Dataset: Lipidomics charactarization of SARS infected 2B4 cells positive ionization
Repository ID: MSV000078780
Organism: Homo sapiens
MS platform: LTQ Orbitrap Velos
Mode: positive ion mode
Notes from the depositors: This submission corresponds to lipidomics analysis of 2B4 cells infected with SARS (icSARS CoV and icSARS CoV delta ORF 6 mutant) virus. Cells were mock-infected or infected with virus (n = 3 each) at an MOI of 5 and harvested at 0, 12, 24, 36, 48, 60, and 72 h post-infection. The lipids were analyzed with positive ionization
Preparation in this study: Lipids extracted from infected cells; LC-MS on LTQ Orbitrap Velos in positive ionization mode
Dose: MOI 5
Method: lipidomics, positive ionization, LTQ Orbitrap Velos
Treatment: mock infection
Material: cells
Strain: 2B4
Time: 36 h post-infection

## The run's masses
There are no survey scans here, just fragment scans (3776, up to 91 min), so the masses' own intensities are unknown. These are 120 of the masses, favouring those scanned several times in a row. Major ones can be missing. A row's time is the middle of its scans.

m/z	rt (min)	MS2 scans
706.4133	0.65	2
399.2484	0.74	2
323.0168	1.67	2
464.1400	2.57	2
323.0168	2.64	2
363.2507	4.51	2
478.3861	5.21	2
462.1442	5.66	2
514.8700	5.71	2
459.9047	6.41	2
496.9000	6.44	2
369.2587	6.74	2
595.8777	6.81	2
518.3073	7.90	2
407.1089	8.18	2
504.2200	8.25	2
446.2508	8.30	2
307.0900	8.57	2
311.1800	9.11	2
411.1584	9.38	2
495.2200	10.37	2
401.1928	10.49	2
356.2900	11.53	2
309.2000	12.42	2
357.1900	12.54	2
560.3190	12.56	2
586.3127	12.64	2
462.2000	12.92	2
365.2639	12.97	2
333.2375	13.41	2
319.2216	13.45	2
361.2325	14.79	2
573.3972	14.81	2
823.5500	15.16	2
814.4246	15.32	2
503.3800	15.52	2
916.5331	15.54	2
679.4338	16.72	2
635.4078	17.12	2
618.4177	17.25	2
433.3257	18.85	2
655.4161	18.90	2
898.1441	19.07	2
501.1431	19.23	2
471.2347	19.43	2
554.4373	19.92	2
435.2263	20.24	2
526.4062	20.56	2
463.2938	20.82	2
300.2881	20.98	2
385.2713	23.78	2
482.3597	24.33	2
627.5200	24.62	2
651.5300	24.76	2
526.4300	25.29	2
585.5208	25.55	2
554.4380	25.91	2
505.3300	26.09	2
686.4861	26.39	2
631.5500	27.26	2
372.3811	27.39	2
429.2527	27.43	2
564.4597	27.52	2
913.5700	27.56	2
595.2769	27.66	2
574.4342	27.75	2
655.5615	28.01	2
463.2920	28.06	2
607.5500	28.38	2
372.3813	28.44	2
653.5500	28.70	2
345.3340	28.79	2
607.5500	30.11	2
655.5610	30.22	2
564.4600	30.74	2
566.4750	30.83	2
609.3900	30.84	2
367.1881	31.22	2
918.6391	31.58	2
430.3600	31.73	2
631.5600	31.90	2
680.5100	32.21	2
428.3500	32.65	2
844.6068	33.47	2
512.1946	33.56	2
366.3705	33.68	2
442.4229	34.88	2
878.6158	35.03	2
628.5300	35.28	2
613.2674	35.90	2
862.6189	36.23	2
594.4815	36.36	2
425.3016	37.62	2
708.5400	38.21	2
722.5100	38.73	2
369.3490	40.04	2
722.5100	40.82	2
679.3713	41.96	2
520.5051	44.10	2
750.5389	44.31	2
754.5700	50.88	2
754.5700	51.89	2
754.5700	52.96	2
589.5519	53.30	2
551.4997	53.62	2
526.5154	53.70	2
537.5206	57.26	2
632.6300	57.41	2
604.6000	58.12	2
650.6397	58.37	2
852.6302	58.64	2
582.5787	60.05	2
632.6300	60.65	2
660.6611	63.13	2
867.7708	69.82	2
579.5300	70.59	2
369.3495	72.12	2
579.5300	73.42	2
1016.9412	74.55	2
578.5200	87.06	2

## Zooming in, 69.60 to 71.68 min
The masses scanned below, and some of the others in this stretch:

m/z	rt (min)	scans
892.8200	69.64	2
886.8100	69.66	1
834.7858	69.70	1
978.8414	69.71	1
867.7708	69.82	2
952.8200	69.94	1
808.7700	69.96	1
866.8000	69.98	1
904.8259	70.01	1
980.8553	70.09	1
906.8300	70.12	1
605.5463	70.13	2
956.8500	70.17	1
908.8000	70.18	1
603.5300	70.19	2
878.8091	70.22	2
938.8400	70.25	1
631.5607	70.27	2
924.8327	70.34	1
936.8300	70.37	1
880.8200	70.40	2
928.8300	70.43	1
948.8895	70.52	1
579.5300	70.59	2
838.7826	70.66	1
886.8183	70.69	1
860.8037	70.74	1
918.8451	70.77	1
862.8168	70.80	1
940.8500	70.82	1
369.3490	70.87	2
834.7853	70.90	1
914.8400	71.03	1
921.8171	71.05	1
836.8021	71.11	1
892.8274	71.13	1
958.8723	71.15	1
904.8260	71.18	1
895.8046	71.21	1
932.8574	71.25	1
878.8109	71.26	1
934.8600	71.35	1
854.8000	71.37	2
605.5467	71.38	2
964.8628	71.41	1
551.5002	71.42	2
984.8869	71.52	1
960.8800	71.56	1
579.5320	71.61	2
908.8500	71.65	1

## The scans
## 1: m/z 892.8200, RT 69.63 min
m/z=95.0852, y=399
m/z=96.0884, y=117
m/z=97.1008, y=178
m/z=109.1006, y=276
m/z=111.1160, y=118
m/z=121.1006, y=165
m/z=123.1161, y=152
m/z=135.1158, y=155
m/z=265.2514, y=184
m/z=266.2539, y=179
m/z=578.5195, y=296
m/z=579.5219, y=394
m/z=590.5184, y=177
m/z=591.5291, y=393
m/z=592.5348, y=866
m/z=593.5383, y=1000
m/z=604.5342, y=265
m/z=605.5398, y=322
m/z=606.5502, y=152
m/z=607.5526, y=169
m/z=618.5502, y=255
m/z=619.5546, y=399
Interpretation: Tentative composition C56H108NO6+. The selected precursor is its M+2 isotope peak.

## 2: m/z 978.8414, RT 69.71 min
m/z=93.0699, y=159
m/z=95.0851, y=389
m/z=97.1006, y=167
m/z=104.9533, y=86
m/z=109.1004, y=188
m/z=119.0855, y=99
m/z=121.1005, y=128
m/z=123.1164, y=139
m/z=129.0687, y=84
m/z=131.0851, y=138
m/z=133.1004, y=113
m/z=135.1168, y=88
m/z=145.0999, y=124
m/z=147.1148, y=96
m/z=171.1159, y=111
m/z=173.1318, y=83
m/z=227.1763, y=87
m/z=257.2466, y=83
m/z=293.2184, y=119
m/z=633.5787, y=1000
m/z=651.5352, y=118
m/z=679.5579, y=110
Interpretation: Ion C63H112NO6+, likely [M+NH4]+ of C63H108O6; structure open. Likely class: Glycerolipids.
Annotated peaks: m/z 93.0699 C7H9+; m/z 95.0851 C7H11+; m/z 97.1006 C7H13+; m/z 109.1004 C8H13+; m/z 119.0855 C9H11+; m/z 121.1005 C9H13+; m/z 123.1164 C9H15+; m/z 129.0687 C10H9+; m/z 131.0851 C10H11+; m/z 133.1004 C10H13+; m/z 135.1168 C10H15+; m/z 145.0999 C11H13+; m/z 171.1159 C13H15+; m/z 173.1318 C13H17+; m/z 257.2466 C16H33O2+; m/z 633.5787 C41H77O4+

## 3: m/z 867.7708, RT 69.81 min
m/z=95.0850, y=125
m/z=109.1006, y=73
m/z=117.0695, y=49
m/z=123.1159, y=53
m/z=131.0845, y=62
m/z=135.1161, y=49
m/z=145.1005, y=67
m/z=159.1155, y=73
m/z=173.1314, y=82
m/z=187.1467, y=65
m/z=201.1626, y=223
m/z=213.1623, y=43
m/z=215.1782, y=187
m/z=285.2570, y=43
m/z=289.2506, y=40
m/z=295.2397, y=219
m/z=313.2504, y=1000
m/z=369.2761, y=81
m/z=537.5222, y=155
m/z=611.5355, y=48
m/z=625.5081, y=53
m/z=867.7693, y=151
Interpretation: Tentative composition C57H103O5+. This scan alone may not settle the call.
Annotated peaks: m/z 95.0850 C7H11+; m/z 109.1006 C8H13+; m/z 117.0695 C9H9+; m/z 123.1159 C9H15+; m/z 131.0845 C10H11+; m/z 135.1161 C10H15+; m/z 145.1005 C11H13+; m/z 159.1155 C12H15+; m/z 173.1314 C13H17+; m/z 187.1467 C14H19+; m/z 201.1626 C15H21+; m/z 213.1623 C16H21+; m/z 215.1782 C16H23+; m/z 285.2570 C21H33+; m/z 295.2397 C22H31+; m/z 313.2504 C22H33O+; m/z 369.2761 C25H37O2+; m/z 537.5222 C35H69O3+; m/z 611.5355 C41H71O3+; m/z 867.7693 C57H103O5+ (precursor)

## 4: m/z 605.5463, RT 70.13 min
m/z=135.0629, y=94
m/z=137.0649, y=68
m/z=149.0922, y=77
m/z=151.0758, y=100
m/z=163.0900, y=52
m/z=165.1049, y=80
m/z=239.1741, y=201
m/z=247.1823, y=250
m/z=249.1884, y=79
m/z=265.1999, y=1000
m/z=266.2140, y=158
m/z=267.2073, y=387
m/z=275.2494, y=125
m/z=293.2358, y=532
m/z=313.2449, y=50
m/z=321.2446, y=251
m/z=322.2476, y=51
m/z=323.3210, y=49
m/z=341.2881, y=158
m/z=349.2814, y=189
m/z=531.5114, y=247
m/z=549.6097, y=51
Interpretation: Tentative composition C39H73O4+. This scan alone may not settle the call.

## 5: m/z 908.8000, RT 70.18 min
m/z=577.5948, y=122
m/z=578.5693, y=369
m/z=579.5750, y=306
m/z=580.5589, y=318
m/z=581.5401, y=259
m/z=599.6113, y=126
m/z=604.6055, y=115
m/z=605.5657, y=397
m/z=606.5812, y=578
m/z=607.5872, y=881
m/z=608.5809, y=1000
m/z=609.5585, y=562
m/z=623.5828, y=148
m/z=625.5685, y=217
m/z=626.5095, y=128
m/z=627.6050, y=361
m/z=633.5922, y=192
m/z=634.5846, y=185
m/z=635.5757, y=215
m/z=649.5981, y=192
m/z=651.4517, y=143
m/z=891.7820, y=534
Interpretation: Tentative composition C59H106NO5+.

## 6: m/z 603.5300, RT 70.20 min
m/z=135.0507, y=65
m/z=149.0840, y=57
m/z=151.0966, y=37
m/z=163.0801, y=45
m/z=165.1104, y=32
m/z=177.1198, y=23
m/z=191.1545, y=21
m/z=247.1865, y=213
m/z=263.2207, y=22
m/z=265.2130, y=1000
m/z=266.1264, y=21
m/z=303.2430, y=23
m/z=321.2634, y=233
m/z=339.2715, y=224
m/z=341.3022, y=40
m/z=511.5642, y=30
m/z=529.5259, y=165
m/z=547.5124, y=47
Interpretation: Tentative composition C39H71O4+. This scan alone may not settle the call. Much of the strong signal is not assigned to this ion.

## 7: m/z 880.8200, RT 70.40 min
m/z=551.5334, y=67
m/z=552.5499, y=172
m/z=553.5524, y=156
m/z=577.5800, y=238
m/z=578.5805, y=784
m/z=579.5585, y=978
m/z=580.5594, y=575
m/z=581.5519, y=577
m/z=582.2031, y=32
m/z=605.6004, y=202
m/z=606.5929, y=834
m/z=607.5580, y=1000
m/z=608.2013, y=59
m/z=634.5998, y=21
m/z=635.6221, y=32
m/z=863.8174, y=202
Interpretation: Tentative composition C55H108NO6+. The selected precursor is its M+2 isotope peak.

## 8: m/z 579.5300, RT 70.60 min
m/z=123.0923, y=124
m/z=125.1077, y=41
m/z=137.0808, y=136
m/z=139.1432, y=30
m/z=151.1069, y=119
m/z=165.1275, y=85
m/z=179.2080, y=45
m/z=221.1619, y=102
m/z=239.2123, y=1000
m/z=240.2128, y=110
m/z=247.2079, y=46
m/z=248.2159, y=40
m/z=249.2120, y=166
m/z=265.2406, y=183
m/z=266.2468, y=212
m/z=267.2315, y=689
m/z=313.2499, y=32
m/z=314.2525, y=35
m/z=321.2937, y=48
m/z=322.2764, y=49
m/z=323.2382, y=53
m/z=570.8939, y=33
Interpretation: Composition C37H71O4+; not identified further. This scan alone may not settle the call.

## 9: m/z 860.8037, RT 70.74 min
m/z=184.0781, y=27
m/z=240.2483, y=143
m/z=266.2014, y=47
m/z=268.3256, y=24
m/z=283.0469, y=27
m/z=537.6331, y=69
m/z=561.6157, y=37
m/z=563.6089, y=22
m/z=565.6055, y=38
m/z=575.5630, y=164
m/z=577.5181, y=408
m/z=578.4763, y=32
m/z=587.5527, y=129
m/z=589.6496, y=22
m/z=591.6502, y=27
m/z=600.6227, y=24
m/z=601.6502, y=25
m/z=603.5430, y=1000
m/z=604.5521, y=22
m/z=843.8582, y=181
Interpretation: Tentative composition C55H106NO5+. Much of the strong signal is not assigned to this ion.

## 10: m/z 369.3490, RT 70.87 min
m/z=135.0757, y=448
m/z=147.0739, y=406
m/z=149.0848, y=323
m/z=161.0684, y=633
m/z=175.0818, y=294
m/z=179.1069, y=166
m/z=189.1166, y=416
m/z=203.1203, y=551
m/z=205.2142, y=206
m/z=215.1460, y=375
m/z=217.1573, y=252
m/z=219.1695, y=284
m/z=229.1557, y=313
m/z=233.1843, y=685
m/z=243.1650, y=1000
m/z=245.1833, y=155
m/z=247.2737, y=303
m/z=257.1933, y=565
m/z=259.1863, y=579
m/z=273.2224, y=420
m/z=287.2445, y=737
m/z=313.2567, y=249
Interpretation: Composition C27H45+; not identified further. This scan alone may not settle the call. Much of the strong signal is not assigned to this ion.

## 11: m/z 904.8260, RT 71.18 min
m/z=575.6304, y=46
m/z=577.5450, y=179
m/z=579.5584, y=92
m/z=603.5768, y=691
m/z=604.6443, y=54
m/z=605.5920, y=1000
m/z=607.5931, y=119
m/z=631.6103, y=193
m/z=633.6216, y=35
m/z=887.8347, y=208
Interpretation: Tentative composition C57H110NO6+.

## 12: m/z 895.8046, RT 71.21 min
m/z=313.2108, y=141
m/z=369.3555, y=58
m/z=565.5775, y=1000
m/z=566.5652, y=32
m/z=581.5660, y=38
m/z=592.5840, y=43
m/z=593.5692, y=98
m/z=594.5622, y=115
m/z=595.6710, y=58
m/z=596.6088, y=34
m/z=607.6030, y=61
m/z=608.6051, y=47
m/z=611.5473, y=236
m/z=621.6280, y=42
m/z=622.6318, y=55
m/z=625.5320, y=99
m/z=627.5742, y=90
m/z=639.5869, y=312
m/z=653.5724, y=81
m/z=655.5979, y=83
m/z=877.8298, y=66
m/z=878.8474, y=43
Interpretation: Composition C59H107O5+; not identified further. This scan alone may not settle the call.

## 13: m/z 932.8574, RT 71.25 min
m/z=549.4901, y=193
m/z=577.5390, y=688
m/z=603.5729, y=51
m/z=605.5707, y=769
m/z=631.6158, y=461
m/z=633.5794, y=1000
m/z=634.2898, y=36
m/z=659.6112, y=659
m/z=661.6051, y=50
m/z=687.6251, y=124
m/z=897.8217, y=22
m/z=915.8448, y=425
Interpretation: Composition C59H114NO6+; not identified further.
Annotated peaks: m/z 633.5794 C41H77O4+; m/z 687.6251 C45H83O4+

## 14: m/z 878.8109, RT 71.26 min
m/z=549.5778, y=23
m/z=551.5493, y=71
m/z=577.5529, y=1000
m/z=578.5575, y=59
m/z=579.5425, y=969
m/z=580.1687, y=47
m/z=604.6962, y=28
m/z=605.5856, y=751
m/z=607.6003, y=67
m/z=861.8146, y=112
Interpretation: Tentative composition C55H108NO6+.
Annotated peaks: m/z 577.5529 C38H73O3+; m/z 605.5856 C40H77O3+; m/z 607.6003 C40H79O3+

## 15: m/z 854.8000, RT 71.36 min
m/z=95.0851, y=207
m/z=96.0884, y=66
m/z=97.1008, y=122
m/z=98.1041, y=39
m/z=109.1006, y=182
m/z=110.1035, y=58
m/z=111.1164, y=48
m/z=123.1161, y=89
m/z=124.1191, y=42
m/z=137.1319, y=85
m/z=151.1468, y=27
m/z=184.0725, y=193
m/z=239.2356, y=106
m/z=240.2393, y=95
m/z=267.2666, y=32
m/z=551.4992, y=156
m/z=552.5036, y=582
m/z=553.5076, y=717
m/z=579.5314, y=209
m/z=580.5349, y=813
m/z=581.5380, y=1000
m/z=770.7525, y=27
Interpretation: Small ions: 137.1319 C10H17+, 123.1161 C9H15+, 109.1006 C8H13+, 97.1008 C7H13+, 95.0851 C7H11+. No confident formula. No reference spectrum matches.

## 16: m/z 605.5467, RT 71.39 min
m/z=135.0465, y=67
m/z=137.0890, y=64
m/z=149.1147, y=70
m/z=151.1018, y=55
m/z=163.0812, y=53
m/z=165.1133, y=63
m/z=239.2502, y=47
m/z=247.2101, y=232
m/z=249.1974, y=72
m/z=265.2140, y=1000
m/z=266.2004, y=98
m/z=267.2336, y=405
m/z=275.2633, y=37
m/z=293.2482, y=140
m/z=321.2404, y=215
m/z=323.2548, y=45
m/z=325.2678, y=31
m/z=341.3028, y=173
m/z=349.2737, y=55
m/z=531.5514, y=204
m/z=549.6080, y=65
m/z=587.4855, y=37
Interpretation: Tentative composition C39H73O4+.
Annotated peaks: m/z 265.2140 C17H29O2+; m/z 321.2404 C20H33O3+; m/z 341.3028 C21H41O3+

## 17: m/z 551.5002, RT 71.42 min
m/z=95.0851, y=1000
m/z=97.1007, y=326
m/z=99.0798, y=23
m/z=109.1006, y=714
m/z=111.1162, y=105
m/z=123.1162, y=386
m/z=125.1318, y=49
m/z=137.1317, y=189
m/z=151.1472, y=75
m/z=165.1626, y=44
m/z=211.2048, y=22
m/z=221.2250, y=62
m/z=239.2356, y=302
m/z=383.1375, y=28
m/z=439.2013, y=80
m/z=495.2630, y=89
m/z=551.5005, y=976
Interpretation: Composition C35H67O4+; not identified further. Likely class: Glycerolipids.
Annotated peaks: m/z 95.0851 C7H11+; m/z 97.1007 C7H13+; m/z 109.1006 C8H13+; m/z 111.1162 C8H15+; m/z 123.1162 C9H15+; m/z 125.1318 C9H17+; m/z 137.1317 C10H17+; m/z 151.1472 C11H19+; m/z 165.1626 C12H21+; m/z 221.2250 C16H29+; m/z 239.2356 C16H31O+; m/z 551.5005 C35H67O4+ (precursor)

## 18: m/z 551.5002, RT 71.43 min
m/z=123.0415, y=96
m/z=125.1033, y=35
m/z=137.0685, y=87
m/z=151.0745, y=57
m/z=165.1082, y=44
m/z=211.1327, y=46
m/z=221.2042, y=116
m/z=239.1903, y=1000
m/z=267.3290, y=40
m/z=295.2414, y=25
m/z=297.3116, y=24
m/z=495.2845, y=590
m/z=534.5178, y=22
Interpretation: Composition C35H67O4+; not identified further. This scan alone may not settle the call.

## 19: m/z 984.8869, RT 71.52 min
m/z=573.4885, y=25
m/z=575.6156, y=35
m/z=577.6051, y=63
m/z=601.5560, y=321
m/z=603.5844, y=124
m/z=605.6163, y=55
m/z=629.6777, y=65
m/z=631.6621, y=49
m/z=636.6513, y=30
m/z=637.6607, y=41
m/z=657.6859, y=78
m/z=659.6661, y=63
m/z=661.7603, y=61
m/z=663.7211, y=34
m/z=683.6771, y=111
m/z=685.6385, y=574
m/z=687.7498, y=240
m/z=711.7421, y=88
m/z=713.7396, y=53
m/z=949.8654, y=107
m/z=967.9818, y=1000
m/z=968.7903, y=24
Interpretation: Tentative composition C63H118NO6+. This scan alone may not settle the call.

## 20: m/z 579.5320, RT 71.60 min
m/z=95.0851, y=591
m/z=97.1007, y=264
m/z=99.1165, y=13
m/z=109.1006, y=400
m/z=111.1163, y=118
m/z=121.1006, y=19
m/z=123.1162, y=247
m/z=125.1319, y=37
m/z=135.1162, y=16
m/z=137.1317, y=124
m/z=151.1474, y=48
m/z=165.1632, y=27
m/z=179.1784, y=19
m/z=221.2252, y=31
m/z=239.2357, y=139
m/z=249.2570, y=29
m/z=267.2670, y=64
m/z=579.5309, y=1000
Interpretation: Tentative composition C37H71O4+.
Annotated peaks: m/z 95.0851 C7H11+; m/z 97.1007 C7H13+; m/z 109.1006 C8H13+; m/z 111.1163 C8H15+; m/z 123.1162 C9H15+; m/z 125.1319 C9H17+; m/z 137.1317 C10H17+; m/z 151.1474 C11H19+; m/z 165.1632 C12H21+; m/z 221.2252 C16H29+; m/z 239.2357 C16H31O+; m/z 249.2570 C18H33+; m/z 267.2670 C18H35O+; m/z 579.5309 C37H71O4+ (precursor)

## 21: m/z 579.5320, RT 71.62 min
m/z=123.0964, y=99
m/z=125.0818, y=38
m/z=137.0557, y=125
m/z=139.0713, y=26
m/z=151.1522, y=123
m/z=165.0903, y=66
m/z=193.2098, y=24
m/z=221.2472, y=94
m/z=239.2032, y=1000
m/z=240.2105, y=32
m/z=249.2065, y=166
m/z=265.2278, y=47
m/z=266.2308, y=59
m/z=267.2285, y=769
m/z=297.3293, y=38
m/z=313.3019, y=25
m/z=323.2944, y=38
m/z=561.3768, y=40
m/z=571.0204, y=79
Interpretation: Composition C37H71O4+; not identified further. This scan alone may not settle the call.

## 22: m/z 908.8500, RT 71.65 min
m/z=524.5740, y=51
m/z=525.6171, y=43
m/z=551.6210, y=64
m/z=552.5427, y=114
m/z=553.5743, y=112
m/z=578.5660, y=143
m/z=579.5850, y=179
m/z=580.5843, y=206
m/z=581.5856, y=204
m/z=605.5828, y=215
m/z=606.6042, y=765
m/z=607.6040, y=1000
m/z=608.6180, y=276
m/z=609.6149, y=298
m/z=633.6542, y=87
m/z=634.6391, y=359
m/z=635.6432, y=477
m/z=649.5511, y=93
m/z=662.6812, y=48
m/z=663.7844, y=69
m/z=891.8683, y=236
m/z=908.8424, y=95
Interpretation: Tentative composition C57H112NO6+. The selected precursor is its M+2 isotope peak.

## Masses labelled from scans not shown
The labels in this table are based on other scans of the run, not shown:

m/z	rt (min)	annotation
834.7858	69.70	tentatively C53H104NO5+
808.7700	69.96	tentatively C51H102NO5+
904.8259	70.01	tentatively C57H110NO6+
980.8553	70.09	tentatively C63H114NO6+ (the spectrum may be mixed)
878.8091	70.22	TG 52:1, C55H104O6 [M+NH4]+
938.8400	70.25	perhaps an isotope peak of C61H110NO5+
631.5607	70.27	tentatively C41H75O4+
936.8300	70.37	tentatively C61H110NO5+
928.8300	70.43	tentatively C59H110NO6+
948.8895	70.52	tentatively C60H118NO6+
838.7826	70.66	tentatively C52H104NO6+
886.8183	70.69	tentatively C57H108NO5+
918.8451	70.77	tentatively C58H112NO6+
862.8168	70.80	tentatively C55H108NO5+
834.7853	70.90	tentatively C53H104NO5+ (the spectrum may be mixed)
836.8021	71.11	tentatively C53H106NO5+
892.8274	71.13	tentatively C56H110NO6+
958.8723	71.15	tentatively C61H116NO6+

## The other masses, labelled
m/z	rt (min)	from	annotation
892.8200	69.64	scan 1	perhaps an isotope peak of C56H108NO6+
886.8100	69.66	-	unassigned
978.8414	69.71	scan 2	probably C63H108O6 [M+NH4]+
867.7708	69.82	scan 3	tentatively C57H103O5+
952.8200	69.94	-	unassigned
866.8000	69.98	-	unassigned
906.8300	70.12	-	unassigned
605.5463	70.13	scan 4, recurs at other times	tentatively C39H73O4+ (perhaps background, or a peak's tail)
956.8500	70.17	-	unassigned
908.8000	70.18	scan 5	tentatively C59H106NO5+
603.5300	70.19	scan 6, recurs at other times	tentatively C39H71O4+ (the spectrum may be mixed) (perhaps background, or a peak's tail)
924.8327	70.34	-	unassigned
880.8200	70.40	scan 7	perhaps an isotope peak of C55H108NO6+
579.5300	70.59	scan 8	probably C37H71O4+
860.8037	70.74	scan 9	tentatively C55H106NO5+ (the spectrum may be mixed)
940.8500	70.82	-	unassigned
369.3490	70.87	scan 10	probably C27H45+ (the spectrum may be mixed)
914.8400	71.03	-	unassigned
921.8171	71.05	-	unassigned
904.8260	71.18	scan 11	tentatively C57H110NO6+
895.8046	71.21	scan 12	probably C59H107O5+
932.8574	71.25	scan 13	C59H114NO6+
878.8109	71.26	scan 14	tentatively C55H108NO6+
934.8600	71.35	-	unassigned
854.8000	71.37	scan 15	unassigned
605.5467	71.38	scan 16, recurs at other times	tentatively C39H73O4+ (perhaps background, or a peak's tail)
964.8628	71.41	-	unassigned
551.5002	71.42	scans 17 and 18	C35H67O4+
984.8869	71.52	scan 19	tentatively C63H118NO6+
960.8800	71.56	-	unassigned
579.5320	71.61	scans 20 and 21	tentatively C37H71O4+
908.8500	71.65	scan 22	perhaps an isotope peak of C57H112NO6+